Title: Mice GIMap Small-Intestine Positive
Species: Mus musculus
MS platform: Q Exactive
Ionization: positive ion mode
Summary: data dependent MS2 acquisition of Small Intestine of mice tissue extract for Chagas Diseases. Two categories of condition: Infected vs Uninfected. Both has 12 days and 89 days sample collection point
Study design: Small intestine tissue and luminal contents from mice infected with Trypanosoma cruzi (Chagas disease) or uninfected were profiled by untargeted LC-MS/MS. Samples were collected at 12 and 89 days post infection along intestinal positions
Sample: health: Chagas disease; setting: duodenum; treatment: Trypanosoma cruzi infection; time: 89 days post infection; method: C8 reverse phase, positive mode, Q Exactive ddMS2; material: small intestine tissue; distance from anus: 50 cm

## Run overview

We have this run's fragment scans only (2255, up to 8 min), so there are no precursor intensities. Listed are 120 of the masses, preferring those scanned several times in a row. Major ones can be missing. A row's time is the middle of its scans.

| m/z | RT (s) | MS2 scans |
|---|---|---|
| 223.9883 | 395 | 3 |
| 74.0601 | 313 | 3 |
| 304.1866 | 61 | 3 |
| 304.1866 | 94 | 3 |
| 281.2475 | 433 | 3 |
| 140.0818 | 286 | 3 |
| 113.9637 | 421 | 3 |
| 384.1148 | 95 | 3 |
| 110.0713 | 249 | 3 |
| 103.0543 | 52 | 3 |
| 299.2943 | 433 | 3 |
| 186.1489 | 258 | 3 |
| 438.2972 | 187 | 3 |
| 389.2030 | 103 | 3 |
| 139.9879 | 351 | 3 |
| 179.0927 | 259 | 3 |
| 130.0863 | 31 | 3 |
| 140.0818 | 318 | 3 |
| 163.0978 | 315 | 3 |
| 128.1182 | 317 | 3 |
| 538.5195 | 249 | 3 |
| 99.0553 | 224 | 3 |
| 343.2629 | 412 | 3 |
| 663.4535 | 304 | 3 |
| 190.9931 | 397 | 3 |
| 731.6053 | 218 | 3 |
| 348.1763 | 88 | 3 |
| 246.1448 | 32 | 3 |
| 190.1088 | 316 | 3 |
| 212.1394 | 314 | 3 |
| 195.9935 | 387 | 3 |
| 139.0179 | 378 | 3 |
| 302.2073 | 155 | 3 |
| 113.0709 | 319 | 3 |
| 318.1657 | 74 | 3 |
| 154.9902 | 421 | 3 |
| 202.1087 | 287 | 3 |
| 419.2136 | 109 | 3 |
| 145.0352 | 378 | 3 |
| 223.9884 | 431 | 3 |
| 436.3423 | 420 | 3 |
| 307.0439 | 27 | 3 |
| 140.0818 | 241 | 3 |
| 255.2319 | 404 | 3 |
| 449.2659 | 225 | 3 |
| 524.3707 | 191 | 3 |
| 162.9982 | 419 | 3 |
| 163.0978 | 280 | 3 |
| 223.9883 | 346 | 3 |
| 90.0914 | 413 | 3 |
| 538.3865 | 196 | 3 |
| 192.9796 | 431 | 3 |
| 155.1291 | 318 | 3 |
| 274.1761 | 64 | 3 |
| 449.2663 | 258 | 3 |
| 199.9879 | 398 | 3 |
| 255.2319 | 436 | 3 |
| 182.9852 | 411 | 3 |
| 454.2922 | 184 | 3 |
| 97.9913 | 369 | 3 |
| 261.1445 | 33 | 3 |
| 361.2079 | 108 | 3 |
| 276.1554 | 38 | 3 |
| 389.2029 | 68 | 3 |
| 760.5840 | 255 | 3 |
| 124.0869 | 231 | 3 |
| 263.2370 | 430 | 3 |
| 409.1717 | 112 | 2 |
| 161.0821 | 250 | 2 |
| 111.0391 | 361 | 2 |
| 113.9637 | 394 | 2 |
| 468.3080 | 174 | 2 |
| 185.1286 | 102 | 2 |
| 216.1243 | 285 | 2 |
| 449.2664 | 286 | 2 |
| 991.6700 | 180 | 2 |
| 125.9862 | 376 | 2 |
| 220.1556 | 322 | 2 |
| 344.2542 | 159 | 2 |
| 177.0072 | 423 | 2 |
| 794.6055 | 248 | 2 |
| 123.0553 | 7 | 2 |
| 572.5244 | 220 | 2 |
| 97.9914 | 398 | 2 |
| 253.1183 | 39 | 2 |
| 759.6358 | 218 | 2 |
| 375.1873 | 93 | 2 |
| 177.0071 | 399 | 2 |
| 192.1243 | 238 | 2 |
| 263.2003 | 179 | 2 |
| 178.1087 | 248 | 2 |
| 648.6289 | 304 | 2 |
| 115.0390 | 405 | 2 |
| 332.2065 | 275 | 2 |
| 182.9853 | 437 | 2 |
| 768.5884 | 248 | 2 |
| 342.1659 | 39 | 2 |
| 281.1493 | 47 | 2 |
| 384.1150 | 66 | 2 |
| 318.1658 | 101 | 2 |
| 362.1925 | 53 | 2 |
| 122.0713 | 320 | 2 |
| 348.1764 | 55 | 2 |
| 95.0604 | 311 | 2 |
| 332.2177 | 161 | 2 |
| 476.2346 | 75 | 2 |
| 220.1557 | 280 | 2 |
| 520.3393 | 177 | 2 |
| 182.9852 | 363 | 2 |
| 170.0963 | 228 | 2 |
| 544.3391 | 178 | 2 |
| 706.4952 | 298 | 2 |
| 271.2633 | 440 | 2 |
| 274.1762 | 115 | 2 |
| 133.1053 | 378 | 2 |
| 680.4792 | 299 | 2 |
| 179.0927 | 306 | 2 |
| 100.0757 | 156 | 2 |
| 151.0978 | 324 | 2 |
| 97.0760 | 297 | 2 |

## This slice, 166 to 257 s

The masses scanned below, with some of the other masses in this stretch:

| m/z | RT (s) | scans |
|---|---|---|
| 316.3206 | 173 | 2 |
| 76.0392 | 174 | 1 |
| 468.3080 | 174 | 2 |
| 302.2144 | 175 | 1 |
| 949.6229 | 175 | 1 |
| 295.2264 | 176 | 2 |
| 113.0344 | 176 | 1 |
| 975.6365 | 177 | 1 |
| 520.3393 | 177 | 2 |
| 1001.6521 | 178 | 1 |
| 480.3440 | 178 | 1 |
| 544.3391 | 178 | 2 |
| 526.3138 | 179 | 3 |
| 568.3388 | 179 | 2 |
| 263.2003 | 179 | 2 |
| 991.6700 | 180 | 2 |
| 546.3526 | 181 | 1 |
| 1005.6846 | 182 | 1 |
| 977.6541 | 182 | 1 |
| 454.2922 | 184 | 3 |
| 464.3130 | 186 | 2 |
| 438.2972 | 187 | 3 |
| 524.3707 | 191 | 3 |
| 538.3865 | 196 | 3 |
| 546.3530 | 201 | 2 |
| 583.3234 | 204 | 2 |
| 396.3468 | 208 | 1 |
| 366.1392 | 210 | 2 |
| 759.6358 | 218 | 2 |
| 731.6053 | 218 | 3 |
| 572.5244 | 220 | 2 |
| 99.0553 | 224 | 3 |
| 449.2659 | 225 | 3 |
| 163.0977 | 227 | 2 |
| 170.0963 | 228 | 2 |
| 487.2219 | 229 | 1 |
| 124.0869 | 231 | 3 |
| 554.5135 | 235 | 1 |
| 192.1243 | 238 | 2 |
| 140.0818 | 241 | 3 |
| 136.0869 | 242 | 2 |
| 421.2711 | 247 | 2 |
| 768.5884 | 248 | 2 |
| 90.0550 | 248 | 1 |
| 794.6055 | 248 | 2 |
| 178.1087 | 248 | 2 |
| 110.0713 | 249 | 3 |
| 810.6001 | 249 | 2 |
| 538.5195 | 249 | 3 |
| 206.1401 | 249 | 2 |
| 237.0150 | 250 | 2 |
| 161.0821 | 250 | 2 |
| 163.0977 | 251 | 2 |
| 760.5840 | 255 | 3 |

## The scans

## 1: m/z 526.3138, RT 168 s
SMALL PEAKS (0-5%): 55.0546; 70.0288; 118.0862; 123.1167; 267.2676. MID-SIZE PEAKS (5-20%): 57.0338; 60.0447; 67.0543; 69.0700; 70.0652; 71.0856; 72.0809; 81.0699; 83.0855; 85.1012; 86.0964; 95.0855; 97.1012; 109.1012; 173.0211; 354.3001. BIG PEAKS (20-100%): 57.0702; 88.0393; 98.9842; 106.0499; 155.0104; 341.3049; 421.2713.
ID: Tentatively the lipid LPS 18:0 (C24H48NO9P, [M+H]+). (p = 0.70).
Peak assignments: 55.0546: C4H7+; 57.0338: C3H5O+; 57.0702: C4H9+; 60.0447: C2H6NO+; 67.0543: C5H7+; 69.0700: C5H9+; 70.0652: C4H8N+; 71.0856: C5H11+; 72.0809: C4H10N+; 81.0699: C6H9+; 83.0855: C6H11+; 85.1012: C6H13+; 86.0964: C5H12N+; 88.0393: C3H6NO2+; 95.0855: C7H11+; 97.1012: C7H13+; 98.9842: H4O4P+; 106.0499: C3H8NO3+; 109.1012: C8H13+; 118.0862: C5H12NO2+; 155.0104: C3H8O5P+; 173.0211: C3H10O6P+; 341.3049: C21H41O3+; 354.3001: C21H40NO3+; 421.2713: C21H42O6P+

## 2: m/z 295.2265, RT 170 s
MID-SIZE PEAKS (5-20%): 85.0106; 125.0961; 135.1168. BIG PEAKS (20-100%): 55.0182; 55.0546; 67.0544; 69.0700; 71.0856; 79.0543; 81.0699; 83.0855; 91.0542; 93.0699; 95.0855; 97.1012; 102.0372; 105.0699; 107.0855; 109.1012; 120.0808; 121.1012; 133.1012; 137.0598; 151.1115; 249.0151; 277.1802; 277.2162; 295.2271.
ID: Losses from the precursor: H2O to 277.2162. Fragments with one fitting formula: 151.1115 C10H15O+, 135.1168 C10H15+, 133.1012 C10H13+, 125.0961 C8H13O+, 121.1012 C9H13+, 109.1012 C8H13+, 107.0855 C8H11+, 105.0699 C8H9+, 97.1012 C7H13+, 95.0855 C7H11+, 93.0699 C7H9+, 91.0542 C7H7+, 83.0855 C6H11+, 81.0699 C6H9+, 79.0543 C6H7+, 71.0856 C5H11+, 69.0700 C5H9+, 67.0544 C5H7+, 55.0546 C4H7+, 55.0182 C3H3O+.

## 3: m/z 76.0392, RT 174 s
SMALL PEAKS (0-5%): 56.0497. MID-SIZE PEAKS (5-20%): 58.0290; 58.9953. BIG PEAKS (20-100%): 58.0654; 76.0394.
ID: Likely formula C2H5NO2 ([M+H]+, ion C2H6NO2+).

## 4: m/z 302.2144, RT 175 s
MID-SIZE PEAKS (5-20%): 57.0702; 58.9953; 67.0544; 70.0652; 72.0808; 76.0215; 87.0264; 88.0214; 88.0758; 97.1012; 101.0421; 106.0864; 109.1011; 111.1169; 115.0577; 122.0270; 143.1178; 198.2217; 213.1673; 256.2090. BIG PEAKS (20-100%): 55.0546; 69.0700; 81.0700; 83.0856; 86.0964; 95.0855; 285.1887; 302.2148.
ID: Tentatively 2-dodecyl-1,3-thiazolidine-4-carboxylic acid, CCCCCCCCCCCCC1NC(C(=O)O)CS1 or a related isomer (C16H31NO2S, [M+H]+). (p = 0.51).
Structure candidates for C16H31NO2S [M+H]+, most likely first: 0.44 2-dodecyl-1,3-thiazolidine-4-carboxylic acid, CCCCCCCCCCCCC1NC(C(=O)O)CS1; 0.04 CCCCCCCCCCC(C)C1NC(C(=O)O)CS1 (in silico); 0.52 something else
Peak assignments: 55.0546: C4H7+; 57.0702: C4H9+; 58.9953: C2H3S+; 67.0544: C5H7+; 69.0700: C5H9+; 70.0652: C4H8N+; 72.0808: C4H10N+; 76.0215: C2H6NS+; 81.0700: C6H9+; 83.0856: C6H11+; 86.0964: C5H12N+; 87.0264: C4H7S+; 88.0214: C3H6NS+; 88.0758: C4H10NO+; 95.0855: C7H11+; 97.1012: C7H13+; 101.0421: C5H9S+; 106.0864: C4H12NO2+; 109.1011: C8H13+; 111.1169: C8H15+; 115.0577: C6H11S+; 122.0270: C3H8NO2S+; 198.2217: C13H28N+; 213.1673: C13H25S+ (C3H7NO2 lost); 256.2090: C15H30NS+ (CH2O2 lost); 285.1887: C16H29O2S+ (NH3 lost); 302.2148: C16H32NO2S+ (precursor)

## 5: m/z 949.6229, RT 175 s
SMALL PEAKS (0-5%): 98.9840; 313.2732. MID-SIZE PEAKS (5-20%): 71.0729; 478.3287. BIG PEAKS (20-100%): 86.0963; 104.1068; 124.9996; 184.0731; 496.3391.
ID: Fragments with one fitting formula: 104.1068 C5H14NO+, 86.0963 C5H12N+.

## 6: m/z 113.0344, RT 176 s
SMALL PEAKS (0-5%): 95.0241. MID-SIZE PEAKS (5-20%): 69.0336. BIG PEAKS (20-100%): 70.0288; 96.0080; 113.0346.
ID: Tentatively Uracil, O=c1cc[nH]c(=O)[nH]1 or a related isomer (C4H4N2O2, [M+H]+). (p = 0.58).
Structure candidates for C4H4N2O2 [M+H]+, most likely first: 0.40 Uracil, O=c1cc[nH]c(=O)[nH]1; 0.60 something else
Peak assignments: 70.0288: C3H4NO+ (HNCO lost); 95.0241: C4H3N2O+ (H2O lost); 96.0080: C4H2NO2+ (NH3 lost); 113.0346: C4H5N2O2+ (precursor)

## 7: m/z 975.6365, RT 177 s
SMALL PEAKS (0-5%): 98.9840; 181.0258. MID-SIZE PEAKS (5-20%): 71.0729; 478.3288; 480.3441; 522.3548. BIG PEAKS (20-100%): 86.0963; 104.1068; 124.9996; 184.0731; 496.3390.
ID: Fragments with one fitting formula: 104.1068 C5H14NO+, 86.0963 C5H12N+.

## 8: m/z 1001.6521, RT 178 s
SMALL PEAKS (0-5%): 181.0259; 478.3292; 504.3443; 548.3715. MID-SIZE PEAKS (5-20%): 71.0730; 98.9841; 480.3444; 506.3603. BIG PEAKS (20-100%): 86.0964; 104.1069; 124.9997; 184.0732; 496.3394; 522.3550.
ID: Fragments with one fitting formula: 104.1069 C5H14NO+, 86.0964 C5H12N+.

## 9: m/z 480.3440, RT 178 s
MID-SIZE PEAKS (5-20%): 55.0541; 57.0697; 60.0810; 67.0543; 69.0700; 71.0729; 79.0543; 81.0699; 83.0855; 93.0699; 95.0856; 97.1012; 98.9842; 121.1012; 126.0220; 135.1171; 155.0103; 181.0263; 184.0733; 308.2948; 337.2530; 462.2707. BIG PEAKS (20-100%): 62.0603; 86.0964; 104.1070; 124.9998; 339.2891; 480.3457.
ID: Likely the lipid LPC O-16:1 (C24H50NO6P, [M+H]+). (p = 0.84).
Peak assignments: 55.0541: C4H7+; 57.0697: C4H9+; 60.0810: C3H10N+; 62.0603: C2H8NO+; 67.0543: C5H7+; 69.0700: C5H9+; 79.0543: C6H7+; 81.0699: C6H9+; 83.0855: C6H11+; 86.0964: C5H12N+; 93.0699: C7H9+; 95.0856: C7H11+; 97.1012: C7H13+; 98.9842: H4O4P+; 104.1070: C5H14NO+; 121.1012: C9H13+; 124.9998: C2H6O4P+; 135.1171: C10H15+; 155.0103: C3H8O5P+; 181.0263: C5H10O5P+; 184.0733: C5H15NO4P+; 308.2948: C20H38NO+; 339.2891: C21H39O3+; 480.3457: C24H51NO6P+ (precursor)

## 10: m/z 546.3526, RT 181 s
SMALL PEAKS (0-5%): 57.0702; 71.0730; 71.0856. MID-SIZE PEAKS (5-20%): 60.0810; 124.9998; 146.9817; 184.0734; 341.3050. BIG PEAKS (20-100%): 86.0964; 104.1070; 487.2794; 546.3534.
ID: Likely formula C26H54NO7P ([M+Na]+, ion C26H54NNaO7P+). (p = 0.98).
Peak assignments: 57.0702: C4H9+; 60.0810: C3H10N+; 86.0964: C5H12N+; 104.1070: C5H14NO+; 146.9817: C2H5NaO4P+; 341.3050: C21H41O3+; 487.2794: C23H45NaO7P+ (C3H9N lost); 546.3534: C26H54NNaO7P+ (precursor)

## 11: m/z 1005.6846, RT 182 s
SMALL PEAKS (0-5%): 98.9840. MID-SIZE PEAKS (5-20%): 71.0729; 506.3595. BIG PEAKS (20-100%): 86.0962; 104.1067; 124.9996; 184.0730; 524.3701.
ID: Fragments with one fitting formula: 104.1067 C5H14NO+, 86.0962 C5H12N+.

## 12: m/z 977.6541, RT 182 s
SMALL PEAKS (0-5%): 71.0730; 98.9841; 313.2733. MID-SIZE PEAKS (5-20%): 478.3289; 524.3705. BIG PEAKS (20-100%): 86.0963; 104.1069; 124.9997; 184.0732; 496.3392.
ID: Fragments with one fitting formula: 104.1069 C5H14NO+, 86.0963 C5H12N+.

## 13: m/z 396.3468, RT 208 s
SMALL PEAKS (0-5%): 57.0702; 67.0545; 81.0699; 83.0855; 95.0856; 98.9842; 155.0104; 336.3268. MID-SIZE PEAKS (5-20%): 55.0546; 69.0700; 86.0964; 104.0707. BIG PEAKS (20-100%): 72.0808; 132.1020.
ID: Likely the lipid FA 18:1 amide of leucine (C24H45NO3, [M+H]+). (p = 0.73).
Peak assignments: 55.0546: C4H7+; 69.0700: C5H9+; 72.0808: C4H10N+; 81.0699: C6H9+; 86.0964: C5H12N+; 95.0856: C7H11+; 104.0707: C4H10NO2+; 132.1020: C6H14NO2+; 336.3268: C22H42NO+ (C2H4O2 lost)

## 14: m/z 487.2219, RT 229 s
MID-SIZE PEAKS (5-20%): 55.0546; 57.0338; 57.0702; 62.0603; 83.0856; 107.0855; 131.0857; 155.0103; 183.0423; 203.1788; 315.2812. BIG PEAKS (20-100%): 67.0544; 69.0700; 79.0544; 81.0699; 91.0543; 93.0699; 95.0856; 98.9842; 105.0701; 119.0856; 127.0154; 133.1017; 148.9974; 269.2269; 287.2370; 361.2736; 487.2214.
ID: Fragments with one fitting formula: 133.1017 C10H13+, 131.0857 C10H11+, 119.0856 C9H11+, 107.0855 C8H11+, 105.0701 C8H9+, 95.0856 C7H11+, 93.0699 C7H9+, 91.0543 C7H7+, 83.0856 C6H11+, 81.0699 C6H9+, 79.0544 C6H7+, 69.0700 C5H9+, 67.0544 C5H7+, 62.0603 C2H8NO+, 57.0702 C4H9+, 57.0338 C3H5O+, 55.0546 C4H7+.

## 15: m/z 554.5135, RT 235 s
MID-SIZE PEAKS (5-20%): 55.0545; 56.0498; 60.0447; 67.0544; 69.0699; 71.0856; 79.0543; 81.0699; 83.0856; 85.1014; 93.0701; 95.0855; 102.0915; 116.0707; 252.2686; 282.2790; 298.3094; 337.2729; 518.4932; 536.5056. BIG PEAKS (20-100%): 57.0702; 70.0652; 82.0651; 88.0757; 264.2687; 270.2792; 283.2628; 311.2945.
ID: Likely formula C34H67NO4 ([M+H]+, ion C34H68NO4+). (p = 0.98).
Peak assignments: 55.0545: C4H7+; 56.0498: C3H6N+; 57.0702: C4H9+; 60.0447: C2H6NO+; 67.0544: C5H7+; 69.0699: C5H9+; 70.0652: C4H8N+; 71.0856: C5H11+; 79.0543: C6H7+; 81.0699: C6H9+; 82.0651: C5H8N+; 83.0856: C6H11+; 85.1014: C6H13+; 88.0757: C4H10NO+; 93.0701: C7H9+; 95.0855: C7H11+; 102.0915: C5H12NO+; 116.0707: C5H10NO2+; 252.2686: C17H34N+; 264.2687: C18H34N+; 270.2792: C17H36NO+; 282.2790: C18H36NO+; 283.2628: C18H35O2+; 298.3094: C19H40NO+; 311.2945: C20H39O2+; 518.4932: C34H64NO2+ (2 H2O lost); 536.5056: C34H66NO3+ (H2O lost)

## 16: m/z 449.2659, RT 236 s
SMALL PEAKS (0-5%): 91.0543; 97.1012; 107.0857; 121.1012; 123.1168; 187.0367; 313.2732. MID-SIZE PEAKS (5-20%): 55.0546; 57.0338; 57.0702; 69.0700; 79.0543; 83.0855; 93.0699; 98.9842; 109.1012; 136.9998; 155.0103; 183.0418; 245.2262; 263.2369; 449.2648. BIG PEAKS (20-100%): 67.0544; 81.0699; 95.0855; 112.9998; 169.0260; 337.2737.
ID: Tentatively CCCCCC=CCC=CCCCCCCCC(=O)OCC(O)COP(=O)(O)OC or a related isomer (C22H41O7P, [M+H]+). (p = 0.53).
Peak assignments: 55.0546: C4H7+; 57.0338: C3H5O+; 57.0702: C4H9+; 67.0544: C5H7+; 69.0700: C5H9+; 79.0543: C6H7+; 81.0699: C6H9+; 83.0855: C6H11+; 91.0543: C7H7+; 93.0699: C7H9+; 95.0855: C7H11+; 98.9842: H4O4P+; 107.0857: C8H11+; 109.1012: C8H13+; 112.9998: CH6O4P+; 121.1012: C9H13+; 136.9998: C3H6O4P+; 155.0103: C3H8O5P+; 169.0260: C4H10O5P+; 183.0418: C5H12O5P+; 187.0367: C4H12O6P+; 245.2262: C18H29+; 263.2369: C18H31O+; 337.2737: C21H37O3+; 449.2648: C22H42O7P+ (precursor)

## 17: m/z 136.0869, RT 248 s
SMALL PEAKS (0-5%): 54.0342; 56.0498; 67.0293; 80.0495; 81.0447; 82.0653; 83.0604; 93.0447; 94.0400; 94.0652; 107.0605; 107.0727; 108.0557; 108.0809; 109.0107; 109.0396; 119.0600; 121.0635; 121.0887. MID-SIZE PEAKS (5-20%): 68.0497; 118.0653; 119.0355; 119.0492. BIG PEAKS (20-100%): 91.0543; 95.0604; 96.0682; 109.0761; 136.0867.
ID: Composition C7H10N3+; not identified further. (p = 1.00).
Peak assignments: 54.0342: C3H4N+ (C4H6N2 lost); 56.0498: C3H6N+ (C4H4N2 lost); 67.0293: C3H3N2+ (C4H7N lost); 68.0497: C4H6N+ (C3H4N2 lost); 80.0495: C5H6N+ (C2H4N2 lost); 81.0447: C4H5N2+ (C3H5N lost); 82.0653: C5H8N+ (C2H2N2 lost); 83.0604: C4H7N2+ (C3H3N lost); 93.0447: C5H5N2+ (C2H5N lost); 94.0400: C4H4N3+ (C3H6 lost); 94.0652: C6H8N+ (CH2N2 lost); 95.0604: C5H7N2+ (C2H3N lost); 107.0605: C6H7N2+ (CH3N lost); 108.0557: C5H6N3+ (C2H4 lost); 109.0761: C6H9N2+ (HCN lost); 119.0600: C7H7N2+ (NH3 lost); 136.0867: C7H10N3+ (precursor)

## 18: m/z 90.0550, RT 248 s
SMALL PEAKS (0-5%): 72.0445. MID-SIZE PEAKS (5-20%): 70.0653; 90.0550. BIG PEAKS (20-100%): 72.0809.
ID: Composition C3H8NO2+; not identified further. Some main peaks are unassigned, so the spectrum may be mixed.

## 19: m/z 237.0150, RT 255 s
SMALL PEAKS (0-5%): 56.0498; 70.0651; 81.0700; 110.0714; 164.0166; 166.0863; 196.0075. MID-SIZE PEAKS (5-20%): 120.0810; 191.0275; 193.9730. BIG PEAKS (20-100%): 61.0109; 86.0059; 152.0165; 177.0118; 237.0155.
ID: [M+H]+ of C10H8N2OS2; best candidate, uncertain: 2-(4,5-dihydro-1,3-thiazol-2-yl)-1,3-benzothiazol-6-ol, Oc1ccc2nc(C3=NCCS3)sc2c1. (p = 0.53).
Structure candidates for C10H8N2OS2 [M+H]+, most likely first: 0.53 2-(4,5-dihydro-1,3-thiazol-2-yl)-1,3-benzothiazol-6-ol, Oc1ccc2nc(C3=NCCS3)sc2c1; 0.47 something else
Peak assignments: 61.0109: C2H5S+; 86.0059: C3H4NS+; 152.0165: C7H6NOS+ (C3H3NS lost); 164.0166: C8H6NOS+ (C2H3NS lost); 177.0118: C8H5N2OS+ (C2H4S lost); 191.0275: C9H7N2OS+ (CH2S lost); 237.0155: C10H9N2OS2+ (precursor)

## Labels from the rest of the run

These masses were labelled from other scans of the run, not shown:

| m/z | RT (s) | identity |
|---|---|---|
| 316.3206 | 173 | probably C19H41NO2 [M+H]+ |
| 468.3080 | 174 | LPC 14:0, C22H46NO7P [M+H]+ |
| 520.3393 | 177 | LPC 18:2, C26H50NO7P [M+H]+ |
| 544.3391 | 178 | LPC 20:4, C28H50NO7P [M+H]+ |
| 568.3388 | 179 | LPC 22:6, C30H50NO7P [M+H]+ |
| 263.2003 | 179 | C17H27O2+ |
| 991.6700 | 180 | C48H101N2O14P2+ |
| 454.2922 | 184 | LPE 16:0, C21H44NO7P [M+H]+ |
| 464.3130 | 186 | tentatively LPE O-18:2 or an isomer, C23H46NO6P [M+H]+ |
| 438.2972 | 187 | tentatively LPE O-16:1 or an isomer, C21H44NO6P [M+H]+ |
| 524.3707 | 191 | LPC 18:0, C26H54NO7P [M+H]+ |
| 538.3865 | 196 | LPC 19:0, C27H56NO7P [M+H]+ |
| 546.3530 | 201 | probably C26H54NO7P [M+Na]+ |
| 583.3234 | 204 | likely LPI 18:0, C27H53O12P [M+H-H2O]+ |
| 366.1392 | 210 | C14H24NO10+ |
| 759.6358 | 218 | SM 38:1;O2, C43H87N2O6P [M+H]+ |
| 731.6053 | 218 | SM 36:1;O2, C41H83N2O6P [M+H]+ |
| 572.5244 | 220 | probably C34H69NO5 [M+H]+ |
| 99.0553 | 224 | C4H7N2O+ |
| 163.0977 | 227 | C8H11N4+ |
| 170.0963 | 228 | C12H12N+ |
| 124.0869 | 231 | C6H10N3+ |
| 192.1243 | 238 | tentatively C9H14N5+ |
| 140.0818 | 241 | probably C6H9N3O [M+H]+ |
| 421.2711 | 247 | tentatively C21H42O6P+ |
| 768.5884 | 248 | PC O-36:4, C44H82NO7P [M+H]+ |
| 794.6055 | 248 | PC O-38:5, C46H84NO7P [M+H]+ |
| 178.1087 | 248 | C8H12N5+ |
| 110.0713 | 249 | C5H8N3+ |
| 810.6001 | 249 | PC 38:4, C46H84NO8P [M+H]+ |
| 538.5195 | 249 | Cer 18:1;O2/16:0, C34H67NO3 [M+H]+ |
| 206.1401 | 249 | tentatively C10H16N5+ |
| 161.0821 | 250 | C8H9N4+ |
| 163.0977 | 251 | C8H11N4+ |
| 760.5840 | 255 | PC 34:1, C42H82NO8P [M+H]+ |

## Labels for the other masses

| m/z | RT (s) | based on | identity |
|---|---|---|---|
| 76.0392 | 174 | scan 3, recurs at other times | probably C2H5NO2 [M+H]+ (perhaps background, or a peak's tail) |
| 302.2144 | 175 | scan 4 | tentatively 2-dodecyl-1,3-thiazolidine-4-carboxylic acid or an isomer, C16H31NO2S [M+H]+ |
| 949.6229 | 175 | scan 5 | unknown |
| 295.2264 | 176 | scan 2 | unknown |
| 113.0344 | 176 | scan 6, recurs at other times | tentatively Uracil or an isomer, C4H4N2O2 [M+H]+ (perhaps background, or a peak's tail) |
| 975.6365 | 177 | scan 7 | unknown |
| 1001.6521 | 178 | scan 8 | unknown |
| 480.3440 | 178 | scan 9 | likely LPC O-16:1, C24H50NO6P [M+H]+ |
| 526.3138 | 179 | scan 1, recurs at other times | tentatively LPS 18:0, C24H48NO9P [M+H]+ (perhaps background, or a peak's tail) |
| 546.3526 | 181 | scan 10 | probably C26H54NO7P [M+Na]+ |
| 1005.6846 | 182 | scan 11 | unknown |
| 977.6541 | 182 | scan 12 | unknown |
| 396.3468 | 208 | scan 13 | likely FA 18:1 amide of leucine, C24H45NO3 [M+H]+ |
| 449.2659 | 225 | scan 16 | tentatively CCCCCC=CCC=CCCCCCCCC(=O)OCC(O)COP(=O)(O)OC or an isomer, C22H41O7P [M+H]+ |
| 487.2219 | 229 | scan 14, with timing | probably [M+K]+ of the molecule that gives 449.2659 (tentatively CCCCCC=CCC=CCCCCCCCC(=O)OCC(O)COP(=O)(O)OC or an isomer) |
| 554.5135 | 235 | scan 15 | probably C34H67NO4 [M+H]+ |
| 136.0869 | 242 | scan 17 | C7H10N3+ |
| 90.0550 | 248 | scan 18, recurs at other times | probably C3H8NO2+ (the spectrum may be mixed) (perhaps background, or a peak's tail) |
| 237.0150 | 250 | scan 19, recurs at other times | tentatively 2-(4,5-dihydro-1,3-thiazol-2-yl)-1,3-benzothiazol-6-ol, C10H8N2OS2 [M+H]+ (perhaps background, or a peak's tail) |

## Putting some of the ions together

- At 225 s, 2 masses probably come from one molecule, tentatively CCCCCC=CCC=CCCCCCCCC(=O)OCC(O)COP(=O)(O)OC or an isomer (C22H41O7P): 449.2659 [M+H]+ and 487.2219 [M+K]+.